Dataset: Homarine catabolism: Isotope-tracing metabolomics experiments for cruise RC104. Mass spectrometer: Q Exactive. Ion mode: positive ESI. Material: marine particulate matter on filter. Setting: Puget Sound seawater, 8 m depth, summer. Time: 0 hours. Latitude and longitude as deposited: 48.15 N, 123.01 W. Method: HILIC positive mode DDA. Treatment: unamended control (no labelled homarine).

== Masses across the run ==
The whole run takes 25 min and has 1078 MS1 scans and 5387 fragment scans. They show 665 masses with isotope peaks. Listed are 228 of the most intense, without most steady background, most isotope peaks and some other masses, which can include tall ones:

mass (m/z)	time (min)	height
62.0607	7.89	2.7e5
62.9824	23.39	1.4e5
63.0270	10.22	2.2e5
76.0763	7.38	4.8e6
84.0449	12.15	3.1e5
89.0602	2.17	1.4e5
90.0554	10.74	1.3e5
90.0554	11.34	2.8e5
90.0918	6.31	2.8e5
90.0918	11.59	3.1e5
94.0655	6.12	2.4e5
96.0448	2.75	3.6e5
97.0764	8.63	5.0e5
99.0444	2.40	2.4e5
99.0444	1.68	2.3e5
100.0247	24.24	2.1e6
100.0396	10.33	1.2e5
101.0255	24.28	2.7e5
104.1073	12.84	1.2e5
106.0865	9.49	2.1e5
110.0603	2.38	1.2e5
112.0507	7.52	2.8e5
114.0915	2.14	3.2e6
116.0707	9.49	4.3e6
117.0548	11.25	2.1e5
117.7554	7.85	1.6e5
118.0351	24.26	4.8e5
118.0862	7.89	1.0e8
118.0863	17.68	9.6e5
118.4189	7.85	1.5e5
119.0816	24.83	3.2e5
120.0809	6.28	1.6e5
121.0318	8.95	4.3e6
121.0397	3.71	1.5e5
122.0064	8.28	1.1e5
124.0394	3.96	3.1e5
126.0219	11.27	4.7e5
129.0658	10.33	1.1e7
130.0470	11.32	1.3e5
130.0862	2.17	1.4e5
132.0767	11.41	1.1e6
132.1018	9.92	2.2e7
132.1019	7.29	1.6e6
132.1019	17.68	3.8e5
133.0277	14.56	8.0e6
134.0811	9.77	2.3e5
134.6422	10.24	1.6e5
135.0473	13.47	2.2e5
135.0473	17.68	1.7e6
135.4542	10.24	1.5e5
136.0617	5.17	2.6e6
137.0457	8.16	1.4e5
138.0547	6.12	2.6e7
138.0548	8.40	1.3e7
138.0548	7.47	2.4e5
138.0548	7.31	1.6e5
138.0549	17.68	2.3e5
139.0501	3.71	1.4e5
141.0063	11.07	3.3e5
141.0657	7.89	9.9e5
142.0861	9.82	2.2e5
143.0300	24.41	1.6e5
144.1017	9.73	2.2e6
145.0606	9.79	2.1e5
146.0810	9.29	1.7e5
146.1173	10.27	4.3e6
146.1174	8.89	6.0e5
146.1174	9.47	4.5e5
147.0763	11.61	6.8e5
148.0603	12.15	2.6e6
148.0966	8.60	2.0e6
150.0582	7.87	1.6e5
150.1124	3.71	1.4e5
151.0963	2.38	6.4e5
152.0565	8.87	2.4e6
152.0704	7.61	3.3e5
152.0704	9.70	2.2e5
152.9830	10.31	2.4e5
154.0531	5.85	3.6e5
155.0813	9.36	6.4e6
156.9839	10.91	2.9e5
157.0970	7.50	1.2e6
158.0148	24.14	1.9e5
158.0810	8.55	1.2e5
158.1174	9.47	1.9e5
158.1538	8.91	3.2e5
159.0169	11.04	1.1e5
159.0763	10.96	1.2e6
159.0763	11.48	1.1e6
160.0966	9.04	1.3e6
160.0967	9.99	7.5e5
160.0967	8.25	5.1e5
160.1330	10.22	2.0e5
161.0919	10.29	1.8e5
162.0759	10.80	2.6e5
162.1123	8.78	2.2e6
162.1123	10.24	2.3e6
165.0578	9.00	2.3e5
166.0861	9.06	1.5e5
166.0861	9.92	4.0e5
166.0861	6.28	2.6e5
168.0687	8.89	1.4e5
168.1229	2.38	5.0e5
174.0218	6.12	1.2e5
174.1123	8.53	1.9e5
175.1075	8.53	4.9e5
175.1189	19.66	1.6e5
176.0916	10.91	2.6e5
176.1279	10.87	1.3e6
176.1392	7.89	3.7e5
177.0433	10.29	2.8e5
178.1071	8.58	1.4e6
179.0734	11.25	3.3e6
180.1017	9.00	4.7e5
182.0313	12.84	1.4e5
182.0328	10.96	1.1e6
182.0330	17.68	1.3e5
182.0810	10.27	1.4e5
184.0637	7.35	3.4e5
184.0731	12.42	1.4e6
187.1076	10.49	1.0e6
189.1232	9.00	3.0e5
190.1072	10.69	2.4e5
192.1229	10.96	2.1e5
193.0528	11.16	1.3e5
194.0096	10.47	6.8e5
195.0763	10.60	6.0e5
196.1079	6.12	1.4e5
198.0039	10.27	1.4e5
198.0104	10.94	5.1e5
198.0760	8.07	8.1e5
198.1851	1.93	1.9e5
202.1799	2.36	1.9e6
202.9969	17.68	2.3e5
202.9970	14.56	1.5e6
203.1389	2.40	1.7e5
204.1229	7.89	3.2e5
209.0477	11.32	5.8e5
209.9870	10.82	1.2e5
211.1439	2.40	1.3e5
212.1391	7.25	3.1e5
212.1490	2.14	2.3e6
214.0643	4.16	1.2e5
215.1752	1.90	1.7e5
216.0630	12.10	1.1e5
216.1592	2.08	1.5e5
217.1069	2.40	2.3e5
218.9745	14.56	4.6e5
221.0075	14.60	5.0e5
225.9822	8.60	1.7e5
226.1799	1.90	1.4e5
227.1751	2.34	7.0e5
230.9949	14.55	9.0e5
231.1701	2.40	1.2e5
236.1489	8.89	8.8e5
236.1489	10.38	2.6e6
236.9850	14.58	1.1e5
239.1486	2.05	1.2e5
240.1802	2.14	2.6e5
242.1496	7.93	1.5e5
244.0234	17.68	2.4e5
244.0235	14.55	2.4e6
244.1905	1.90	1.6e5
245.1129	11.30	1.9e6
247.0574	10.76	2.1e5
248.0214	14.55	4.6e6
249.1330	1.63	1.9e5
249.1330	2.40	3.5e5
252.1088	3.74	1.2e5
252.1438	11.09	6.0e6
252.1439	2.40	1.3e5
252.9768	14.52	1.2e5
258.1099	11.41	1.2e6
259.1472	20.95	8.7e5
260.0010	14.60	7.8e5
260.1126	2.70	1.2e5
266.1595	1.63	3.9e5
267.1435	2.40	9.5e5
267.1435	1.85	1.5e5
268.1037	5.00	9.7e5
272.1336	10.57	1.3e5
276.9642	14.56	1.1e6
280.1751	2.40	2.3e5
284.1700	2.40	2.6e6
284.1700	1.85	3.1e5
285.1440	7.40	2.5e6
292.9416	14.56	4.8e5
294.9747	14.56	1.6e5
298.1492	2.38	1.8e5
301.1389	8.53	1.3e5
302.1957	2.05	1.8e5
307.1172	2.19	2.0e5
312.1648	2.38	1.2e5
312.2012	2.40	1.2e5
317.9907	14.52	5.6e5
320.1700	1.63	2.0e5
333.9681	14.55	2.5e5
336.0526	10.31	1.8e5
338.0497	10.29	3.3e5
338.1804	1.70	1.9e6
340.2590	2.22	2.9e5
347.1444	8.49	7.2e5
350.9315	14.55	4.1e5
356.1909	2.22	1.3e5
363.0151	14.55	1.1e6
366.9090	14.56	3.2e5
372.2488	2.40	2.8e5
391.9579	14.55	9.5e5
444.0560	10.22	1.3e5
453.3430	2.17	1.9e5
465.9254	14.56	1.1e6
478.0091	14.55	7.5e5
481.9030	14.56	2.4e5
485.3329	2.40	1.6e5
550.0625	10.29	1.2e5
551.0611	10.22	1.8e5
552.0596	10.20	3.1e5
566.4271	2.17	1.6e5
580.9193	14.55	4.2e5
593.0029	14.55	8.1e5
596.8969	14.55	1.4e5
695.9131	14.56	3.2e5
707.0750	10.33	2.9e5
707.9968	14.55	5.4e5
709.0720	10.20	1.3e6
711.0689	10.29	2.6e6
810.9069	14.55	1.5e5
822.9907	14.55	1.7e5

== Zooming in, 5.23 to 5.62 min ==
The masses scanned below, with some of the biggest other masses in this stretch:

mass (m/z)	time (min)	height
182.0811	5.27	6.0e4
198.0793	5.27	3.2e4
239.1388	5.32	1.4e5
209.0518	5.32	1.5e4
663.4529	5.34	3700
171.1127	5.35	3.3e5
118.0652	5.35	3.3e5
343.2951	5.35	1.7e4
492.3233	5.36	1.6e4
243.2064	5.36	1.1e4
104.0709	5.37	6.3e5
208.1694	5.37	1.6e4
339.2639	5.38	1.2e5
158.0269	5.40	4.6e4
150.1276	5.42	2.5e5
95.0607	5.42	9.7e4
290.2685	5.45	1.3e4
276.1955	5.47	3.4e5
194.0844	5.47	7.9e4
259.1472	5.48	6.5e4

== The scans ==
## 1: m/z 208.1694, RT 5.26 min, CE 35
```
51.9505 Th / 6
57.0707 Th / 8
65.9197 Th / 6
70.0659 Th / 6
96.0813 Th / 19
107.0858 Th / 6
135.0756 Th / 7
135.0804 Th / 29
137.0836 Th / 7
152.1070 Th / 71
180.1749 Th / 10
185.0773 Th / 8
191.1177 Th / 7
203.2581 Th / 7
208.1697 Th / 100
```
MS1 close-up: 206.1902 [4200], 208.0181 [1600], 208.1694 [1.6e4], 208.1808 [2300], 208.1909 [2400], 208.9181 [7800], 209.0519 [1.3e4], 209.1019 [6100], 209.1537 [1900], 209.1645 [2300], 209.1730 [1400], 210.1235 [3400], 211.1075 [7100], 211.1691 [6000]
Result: Ion formula C13H22NO+; adduct and structure open.
Chance of each structure for C13H21NO [M+H]+: 4-[2-(tert-butylamino)ethyl]-2-methylphenol, Cc1cc(CCNC(C)(C)C)ccc1O: 10%; 4-[3-(tert-butylamino)propyl]phenol, CC(C)(C)NCCCc1ccc(O)cc1: 6%; other: 84%
Fragment ions: m/z 208.1697 precursor; m/z 180.1749 C12H22N+; m/z 152.1070 C9H14NO+; m/z 135.0804 C9H11O+; m/z 107.0858 C8H11+; m/z 96.0813 C6H10N+; m/z 70.0659 C4H8N+; m/z 57.0707 C4H9+

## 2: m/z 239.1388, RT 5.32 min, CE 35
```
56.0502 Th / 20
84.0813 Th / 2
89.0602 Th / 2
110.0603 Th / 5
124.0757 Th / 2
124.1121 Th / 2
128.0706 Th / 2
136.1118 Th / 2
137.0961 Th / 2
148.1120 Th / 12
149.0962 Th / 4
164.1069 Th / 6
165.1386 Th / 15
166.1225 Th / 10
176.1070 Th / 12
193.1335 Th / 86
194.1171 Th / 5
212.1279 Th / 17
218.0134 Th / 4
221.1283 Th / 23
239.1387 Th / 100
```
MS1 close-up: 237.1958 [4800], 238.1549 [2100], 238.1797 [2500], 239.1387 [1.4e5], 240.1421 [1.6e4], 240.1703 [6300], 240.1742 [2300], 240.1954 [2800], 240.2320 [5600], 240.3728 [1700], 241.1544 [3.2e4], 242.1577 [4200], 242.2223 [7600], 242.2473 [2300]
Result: Ion formula C12H19N2O3+; adduct and structure open.
Chance of each structure for C12H18N2O3 [M+H]+: O=C(O)C1C2CNCC(C2)C2CCCC(=O)N21: 4%; 2-amino-6-(2-formyl-5-methylpyrrol-1-yl)hexanoic acid, Cc1ccc(C=O)n1CCCCC(N)C(=O)O (in silico): 4%; O=C(O)C1CC2(CN1)CC1(CCCC1)NC2=O: 3%; other: 89%
Fragment ions: m/z 239.1387 precursor; m/z 221.1283 C12H17N2O2+; m/z 212.1279 C11H18NO3+; m/z 194.1171 C11H16NO2+; m/z 193.1335 C11H17N2O+; m/z 176.1070 C11H14NO+; m/z 166.1225 C10H16NO+; m/z 165.1386 C10H17N2+; m/z 164.1069 C10H14NO+; m/z 149.0962 C10H13O+; m/z 148.1120 C10H14N+; m/z 110.0603 C6H8NO+; m/z 56.0502 C3H6N+

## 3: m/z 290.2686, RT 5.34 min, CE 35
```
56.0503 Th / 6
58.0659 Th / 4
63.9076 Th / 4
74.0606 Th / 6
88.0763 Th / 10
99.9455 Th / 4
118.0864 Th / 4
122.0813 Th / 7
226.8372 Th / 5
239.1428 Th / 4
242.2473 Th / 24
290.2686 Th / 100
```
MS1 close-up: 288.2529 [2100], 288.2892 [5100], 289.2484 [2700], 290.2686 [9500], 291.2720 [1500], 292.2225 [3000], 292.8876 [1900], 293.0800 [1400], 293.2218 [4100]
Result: Ion formula C16H36NO3+; adduct and structure open.

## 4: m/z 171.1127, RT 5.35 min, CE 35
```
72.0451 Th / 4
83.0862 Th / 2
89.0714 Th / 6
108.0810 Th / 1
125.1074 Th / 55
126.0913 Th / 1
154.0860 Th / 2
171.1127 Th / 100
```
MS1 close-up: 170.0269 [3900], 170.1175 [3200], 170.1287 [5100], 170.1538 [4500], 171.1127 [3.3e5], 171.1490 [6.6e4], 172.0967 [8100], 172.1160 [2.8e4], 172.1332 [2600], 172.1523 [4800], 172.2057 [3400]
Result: Ion formula C8H15N2O2+; adduct and structure open.
Fragment ions: m/z 171.1127 precursor; m/z 125.1074 C7H13N2+; m/z 89.0714 C3H9N2O+; m/z 72.0451 C3H6NO+

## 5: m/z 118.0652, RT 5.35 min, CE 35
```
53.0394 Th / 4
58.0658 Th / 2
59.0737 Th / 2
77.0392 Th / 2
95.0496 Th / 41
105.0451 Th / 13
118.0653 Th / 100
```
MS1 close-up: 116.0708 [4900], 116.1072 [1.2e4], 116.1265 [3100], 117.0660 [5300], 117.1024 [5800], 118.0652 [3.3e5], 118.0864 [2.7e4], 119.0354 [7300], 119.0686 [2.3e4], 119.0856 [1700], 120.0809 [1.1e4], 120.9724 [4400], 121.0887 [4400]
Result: Tentative composition C8H8N+.

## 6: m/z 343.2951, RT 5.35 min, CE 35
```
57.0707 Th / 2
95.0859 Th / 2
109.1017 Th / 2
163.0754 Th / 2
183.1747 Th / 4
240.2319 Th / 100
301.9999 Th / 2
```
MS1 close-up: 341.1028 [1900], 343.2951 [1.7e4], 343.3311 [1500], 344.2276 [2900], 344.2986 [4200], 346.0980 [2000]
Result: Lauramidopropyl betaine, C19H39N2O3, [M]+, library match (level 2). SMILES CCCCCCCCCCCC(=O)NCCC[N+](C)(C)CC(=O)O Chain isomers are possible.
Fragment ions: m/z 240.2319 C15H30NO+; m/z 109.1017 C8H13+; m/z 95.0859 C7H11+; m/z 57.0707 C4H9+

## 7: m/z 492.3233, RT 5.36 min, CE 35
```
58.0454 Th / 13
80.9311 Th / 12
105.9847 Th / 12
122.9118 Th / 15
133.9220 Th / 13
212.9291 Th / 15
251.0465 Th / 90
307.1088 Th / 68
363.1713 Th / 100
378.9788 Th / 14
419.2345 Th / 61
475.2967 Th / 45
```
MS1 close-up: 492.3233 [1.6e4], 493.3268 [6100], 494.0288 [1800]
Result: Ion formula C28H47NO4P+; adduct and structure open.

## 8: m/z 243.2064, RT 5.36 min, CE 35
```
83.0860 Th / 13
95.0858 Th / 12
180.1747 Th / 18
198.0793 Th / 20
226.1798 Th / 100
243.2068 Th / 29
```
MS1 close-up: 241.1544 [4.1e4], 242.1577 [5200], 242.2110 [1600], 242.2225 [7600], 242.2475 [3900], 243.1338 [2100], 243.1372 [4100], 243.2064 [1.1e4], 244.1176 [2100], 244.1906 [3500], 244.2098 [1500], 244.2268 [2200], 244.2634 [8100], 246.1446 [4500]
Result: Ion formula C13H27N2O2+; adduct and structure open.
Chance of each structure for C13H26N2O2 [M+H]+: CCC=CCCCNCCCCC(N)C(=O)O: 35%; CCC=CCCCNC(CCCCN)C(=O)O: 13%; other: 52%
Fragment ions: m/z 243.2068 precursor; m/z 226.1798 C13H24NO2+; m/z 180.1747 C12H22N+; m/z 95.0858 C7H11+; m/z 83.0860 C6H11+

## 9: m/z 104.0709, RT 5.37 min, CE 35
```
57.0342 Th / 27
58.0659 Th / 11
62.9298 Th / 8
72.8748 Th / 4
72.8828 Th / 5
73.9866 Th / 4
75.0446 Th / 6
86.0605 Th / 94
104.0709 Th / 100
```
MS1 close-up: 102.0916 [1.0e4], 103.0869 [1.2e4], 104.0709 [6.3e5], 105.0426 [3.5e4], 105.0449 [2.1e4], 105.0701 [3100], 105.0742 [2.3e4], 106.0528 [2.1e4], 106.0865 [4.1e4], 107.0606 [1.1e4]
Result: Likely 3-aminoisobutanoic acid, CC(CN)C(=O)O (C4H9NO2, [M+H]+).
Chance of each structure for C4H9NO2 [M+H]+: 3-aminoisobutanoic acid, CC(CN)C(=O)O: 79%; other: 21%
Fragment ions: m/z 104.0709 precursor; m/z 86.0605 C4H8NO+; m/z 75.0446 C3H7O2+; m/z 58.0659 C3H8N+; m/z 57.0342 C3H5O+

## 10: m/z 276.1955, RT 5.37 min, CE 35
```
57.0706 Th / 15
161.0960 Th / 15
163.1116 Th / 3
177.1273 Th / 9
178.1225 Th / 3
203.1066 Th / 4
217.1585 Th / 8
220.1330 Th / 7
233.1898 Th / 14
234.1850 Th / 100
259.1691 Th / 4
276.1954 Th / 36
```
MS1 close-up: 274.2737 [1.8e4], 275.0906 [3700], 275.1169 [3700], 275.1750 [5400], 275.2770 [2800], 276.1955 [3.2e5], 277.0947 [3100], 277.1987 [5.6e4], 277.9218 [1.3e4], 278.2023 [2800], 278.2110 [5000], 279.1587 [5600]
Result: Ion formula C17H26NO2+; adduct and structure open.
Chance of each structure for C17H25NO2 [M+H]+: CC(C)(C)c1cc(C2CC(=O)N2)cc(C(C)(C)C)c1O (in silico): 10%; 3-(3,5-ditert-butyl-2-hydroxyphenyl)prop-2-enamide, CC(C)(C)c1cc(C=CC(N)=O)c(O)c(C(C)(C)C)c1: 3%; other: 87%
Fragment ions: m/z 276.1954 precursor; m/z 259.1691 C17H23O2+; m/z 234.1850 C15H24NO+; m/z 233.1898 C16H25O+; m/z 220.1330 C13H18NO2+; m/z 217.1585 C15H21O+; m/z 203.1066 C13H15O2+; m/z 177.1273 C12H17O+; m/z 161.0960 C11H13O+; m/z 57.0706 C4H9+

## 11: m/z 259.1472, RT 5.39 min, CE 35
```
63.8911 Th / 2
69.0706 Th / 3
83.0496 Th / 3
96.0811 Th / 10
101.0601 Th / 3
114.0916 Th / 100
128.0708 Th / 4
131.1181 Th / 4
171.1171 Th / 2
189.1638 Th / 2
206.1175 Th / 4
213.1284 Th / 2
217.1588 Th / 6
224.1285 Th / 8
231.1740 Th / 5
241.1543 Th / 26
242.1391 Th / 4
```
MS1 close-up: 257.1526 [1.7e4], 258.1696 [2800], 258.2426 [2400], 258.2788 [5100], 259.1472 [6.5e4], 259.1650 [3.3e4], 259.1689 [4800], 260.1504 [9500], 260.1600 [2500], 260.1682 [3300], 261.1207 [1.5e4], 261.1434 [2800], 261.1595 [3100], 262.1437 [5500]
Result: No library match. Ranked ion formulas (unconfirmed): C12H23N2O2S+ 0.48. Fragments with one fitting formula: 114.0916 C6H12NO+, 96.0811 C6H10N+.

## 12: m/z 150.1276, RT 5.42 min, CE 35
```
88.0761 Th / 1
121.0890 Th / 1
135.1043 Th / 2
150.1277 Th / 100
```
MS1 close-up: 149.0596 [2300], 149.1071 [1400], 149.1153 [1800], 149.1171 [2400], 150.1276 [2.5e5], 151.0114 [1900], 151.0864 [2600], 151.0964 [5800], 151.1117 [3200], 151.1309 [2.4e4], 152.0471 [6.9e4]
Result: Ion formula C10H16N+; adduct and structure open.
Fragment ions: m/z 150.1277 precursor; m/z 135.1043 C9H13N+•; m/z 121.0890 C8H11N+•

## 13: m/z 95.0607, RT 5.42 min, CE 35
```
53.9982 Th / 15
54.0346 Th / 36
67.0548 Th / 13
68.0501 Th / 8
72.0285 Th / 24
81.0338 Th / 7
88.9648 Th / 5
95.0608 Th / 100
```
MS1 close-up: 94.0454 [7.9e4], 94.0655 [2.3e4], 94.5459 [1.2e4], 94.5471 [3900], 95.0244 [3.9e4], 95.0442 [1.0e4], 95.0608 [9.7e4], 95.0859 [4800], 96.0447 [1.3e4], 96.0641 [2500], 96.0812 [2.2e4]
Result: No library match. No formula scored well. Precursor loses HCN to 68.0501. Fragments with one fitting formula: 68.0501 C4H6N+, 67.0548 C5H7+.

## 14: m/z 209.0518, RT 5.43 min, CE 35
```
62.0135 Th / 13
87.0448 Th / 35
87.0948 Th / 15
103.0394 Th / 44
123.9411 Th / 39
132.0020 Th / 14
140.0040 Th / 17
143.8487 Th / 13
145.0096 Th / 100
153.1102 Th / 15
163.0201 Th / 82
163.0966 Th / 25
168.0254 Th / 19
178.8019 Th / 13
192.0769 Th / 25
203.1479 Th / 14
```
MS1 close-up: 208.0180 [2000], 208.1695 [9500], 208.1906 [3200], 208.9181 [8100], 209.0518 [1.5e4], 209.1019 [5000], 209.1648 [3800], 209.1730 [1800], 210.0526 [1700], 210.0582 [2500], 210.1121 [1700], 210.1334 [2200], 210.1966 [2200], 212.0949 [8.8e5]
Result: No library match. No formula scored well. Fragments with one fitting formula: 103.0394 C4H7O3+. The spectrum may be mixed.

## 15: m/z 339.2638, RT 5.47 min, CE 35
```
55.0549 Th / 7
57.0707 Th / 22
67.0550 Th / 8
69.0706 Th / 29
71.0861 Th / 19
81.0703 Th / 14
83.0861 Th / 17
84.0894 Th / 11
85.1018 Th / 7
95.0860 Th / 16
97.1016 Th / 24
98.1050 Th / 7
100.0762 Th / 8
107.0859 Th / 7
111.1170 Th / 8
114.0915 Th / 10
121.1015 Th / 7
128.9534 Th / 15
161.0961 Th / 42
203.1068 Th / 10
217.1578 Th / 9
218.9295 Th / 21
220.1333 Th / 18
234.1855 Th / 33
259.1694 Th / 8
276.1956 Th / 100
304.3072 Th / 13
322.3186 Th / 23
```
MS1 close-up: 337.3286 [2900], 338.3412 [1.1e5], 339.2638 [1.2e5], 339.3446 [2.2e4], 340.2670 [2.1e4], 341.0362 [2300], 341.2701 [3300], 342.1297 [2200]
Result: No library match. No formula scored well. Fragments with one fitting formula: 121.1015 C9H13+, 114.0915 C6H12NO+, 111.1170 C8H15+, 107.0859 C8H11+, 100.0762 C5H10NO+, 97.1016 C7H13+, 95.0860 C7H11+, 85.1018 C6H13+, 83.0861 C6H11+, 81.0703 C6H9+, 71.0861 C5H11+.

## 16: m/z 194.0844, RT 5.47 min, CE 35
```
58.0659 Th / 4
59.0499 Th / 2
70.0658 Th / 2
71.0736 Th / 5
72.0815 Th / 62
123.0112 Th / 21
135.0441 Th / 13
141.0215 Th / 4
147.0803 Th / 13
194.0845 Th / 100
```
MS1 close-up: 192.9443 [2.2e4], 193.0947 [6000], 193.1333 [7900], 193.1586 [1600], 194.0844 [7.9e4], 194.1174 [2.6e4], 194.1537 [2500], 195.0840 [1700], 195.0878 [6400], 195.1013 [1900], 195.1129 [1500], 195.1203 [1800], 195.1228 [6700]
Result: Tentative composition C7H16NO3S+.
Fragment ions: m/z 194.0845 precursor; m/z 123.0112 C3H7O3S+; m/z 72.0815 C4H10N+; m/z 58.0659 C3H8N+

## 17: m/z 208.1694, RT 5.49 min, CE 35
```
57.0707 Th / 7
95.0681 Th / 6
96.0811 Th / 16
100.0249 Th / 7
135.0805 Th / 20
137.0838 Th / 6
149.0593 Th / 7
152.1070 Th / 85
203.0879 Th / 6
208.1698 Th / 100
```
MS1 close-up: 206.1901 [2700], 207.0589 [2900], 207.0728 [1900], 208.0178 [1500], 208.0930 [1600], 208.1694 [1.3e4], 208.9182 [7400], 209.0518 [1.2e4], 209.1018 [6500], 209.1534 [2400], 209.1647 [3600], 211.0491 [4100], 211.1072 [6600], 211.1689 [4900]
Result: Ion formula C13H22NO+; adduct and structure open.
Chance of each structure for C13H21NO [M+H]+: 4-[2-(tert-butylamino)ethyl]-2-methylphenol, Cc1cc(CCNC(C)(C)C)ccc1O: 10%; 4-[3-(tert-butylamino)propyl]phenol, CC(C)(C)NCCCc1ccc(O)cc1: 6%; other: 84%
Fragment ions: m/z 208.1698 precursor; m/z 152.1070 C9H14NO+; m/z 135.0805 C9H11O+; m/z 96.0811 C6H10N+; m/z 57.0707 C4H9+

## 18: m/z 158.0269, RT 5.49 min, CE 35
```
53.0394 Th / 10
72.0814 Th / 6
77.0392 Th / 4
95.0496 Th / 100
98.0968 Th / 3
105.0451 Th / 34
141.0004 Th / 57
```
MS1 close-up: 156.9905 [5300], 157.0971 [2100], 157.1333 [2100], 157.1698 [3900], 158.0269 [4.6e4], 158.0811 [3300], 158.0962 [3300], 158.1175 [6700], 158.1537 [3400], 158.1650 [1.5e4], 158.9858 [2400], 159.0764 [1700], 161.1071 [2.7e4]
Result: Level 2: Benzenesulfonamide | C6H7NO2S | [M+H]+ | S(=N)(=O)(O)c1ccccc1.
Fragment ions: m/z 141.0004 C6H5O2S+; m/z 95.0496 C6H7O+; m/z 77.0392 C6H5+ phenyl; m/z 53.0394 C4H5+

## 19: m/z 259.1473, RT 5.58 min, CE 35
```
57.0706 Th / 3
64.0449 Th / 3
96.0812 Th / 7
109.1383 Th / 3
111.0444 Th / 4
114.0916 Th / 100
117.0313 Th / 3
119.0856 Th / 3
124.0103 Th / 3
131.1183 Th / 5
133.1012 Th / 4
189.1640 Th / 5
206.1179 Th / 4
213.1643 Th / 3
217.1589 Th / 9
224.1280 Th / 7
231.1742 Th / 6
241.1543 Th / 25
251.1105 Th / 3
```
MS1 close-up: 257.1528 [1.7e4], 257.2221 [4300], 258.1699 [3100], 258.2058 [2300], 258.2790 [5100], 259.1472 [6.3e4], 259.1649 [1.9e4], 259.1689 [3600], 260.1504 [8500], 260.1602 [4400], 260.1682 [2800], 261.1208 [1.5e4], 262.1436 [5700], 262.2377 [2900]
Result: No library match. Ranked ion formulas (unconfirmed): C12H23N2O2S+ 0.56. Under C12H23N2O2S+: fragments: 133.1012 C10H13+, 131.1183 C6H15N2O+, 114.0916 C6H12NO+, 96.0812 C6H10N+.

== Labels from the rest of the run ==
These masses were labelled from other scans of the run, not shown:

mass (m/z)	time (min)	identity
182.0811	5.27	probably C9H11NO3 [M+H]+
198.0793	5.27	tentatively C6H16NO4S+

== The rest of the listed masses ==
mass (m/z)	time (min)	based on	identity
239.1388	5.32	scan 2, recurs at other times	C12H19N2O3+ (perhaps background, or a peak's tail)
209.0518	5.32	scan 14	unassigned
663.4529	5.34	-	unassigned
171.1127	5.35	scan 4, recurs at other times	C8H15N2O2+ (perhaps background, or a peak's tail)
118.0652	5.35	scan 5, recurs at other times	tentatively C8H8N+ (perhaps background, or a peak's tail)
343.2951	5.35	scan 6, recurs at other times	putatively Lauramidopropyl betaine or an isomer, C19H39N2O3 [M]+, usually a lab contaminant (perhaps background, or a peak's tail)
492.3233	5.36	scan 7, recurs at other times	probably C28H47NO4P+ (perhaps background, or a peak's tail)
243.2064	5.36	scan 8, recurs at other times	C13H27N2O2+ (perhaps background, or a peak's tail)
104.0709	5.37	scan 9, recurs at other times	likely 3-aminoisobutanoic acid, C4H9NO2 [M+H]+ (perhaps background, or a peak's tail)
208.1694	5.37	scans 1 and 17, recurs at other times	C13H22NO+ (perhaps background, or a peak's tail)
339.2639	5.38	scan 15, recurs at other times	unassigned (perhaps background, or a peak's tail)
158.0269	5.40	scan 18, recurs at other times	putatively Benzenesulfonamide, C6H7NO2S [M+H]+ (perhaps background, or a peak's tail)
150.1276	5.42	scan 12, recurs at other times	C10H16N+ (perhaps background, or a peak's tail)
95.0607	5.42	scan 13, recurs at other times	unassigned (perhaps background, or a peak's tail)
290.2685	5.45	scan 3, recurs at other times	probably C16H36NO3+ (perhaps background, or a peak's tail)
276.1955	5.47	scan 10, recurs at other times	C17H26NO2+ (perhaps background, or a peak's tail)
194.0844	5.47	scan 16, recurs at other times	tentatively C7H16NO3S+ (perhaps background, or a peak's tail)
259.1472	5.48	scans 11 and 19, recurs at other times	unassigned (perhaps background, or a peak's tail)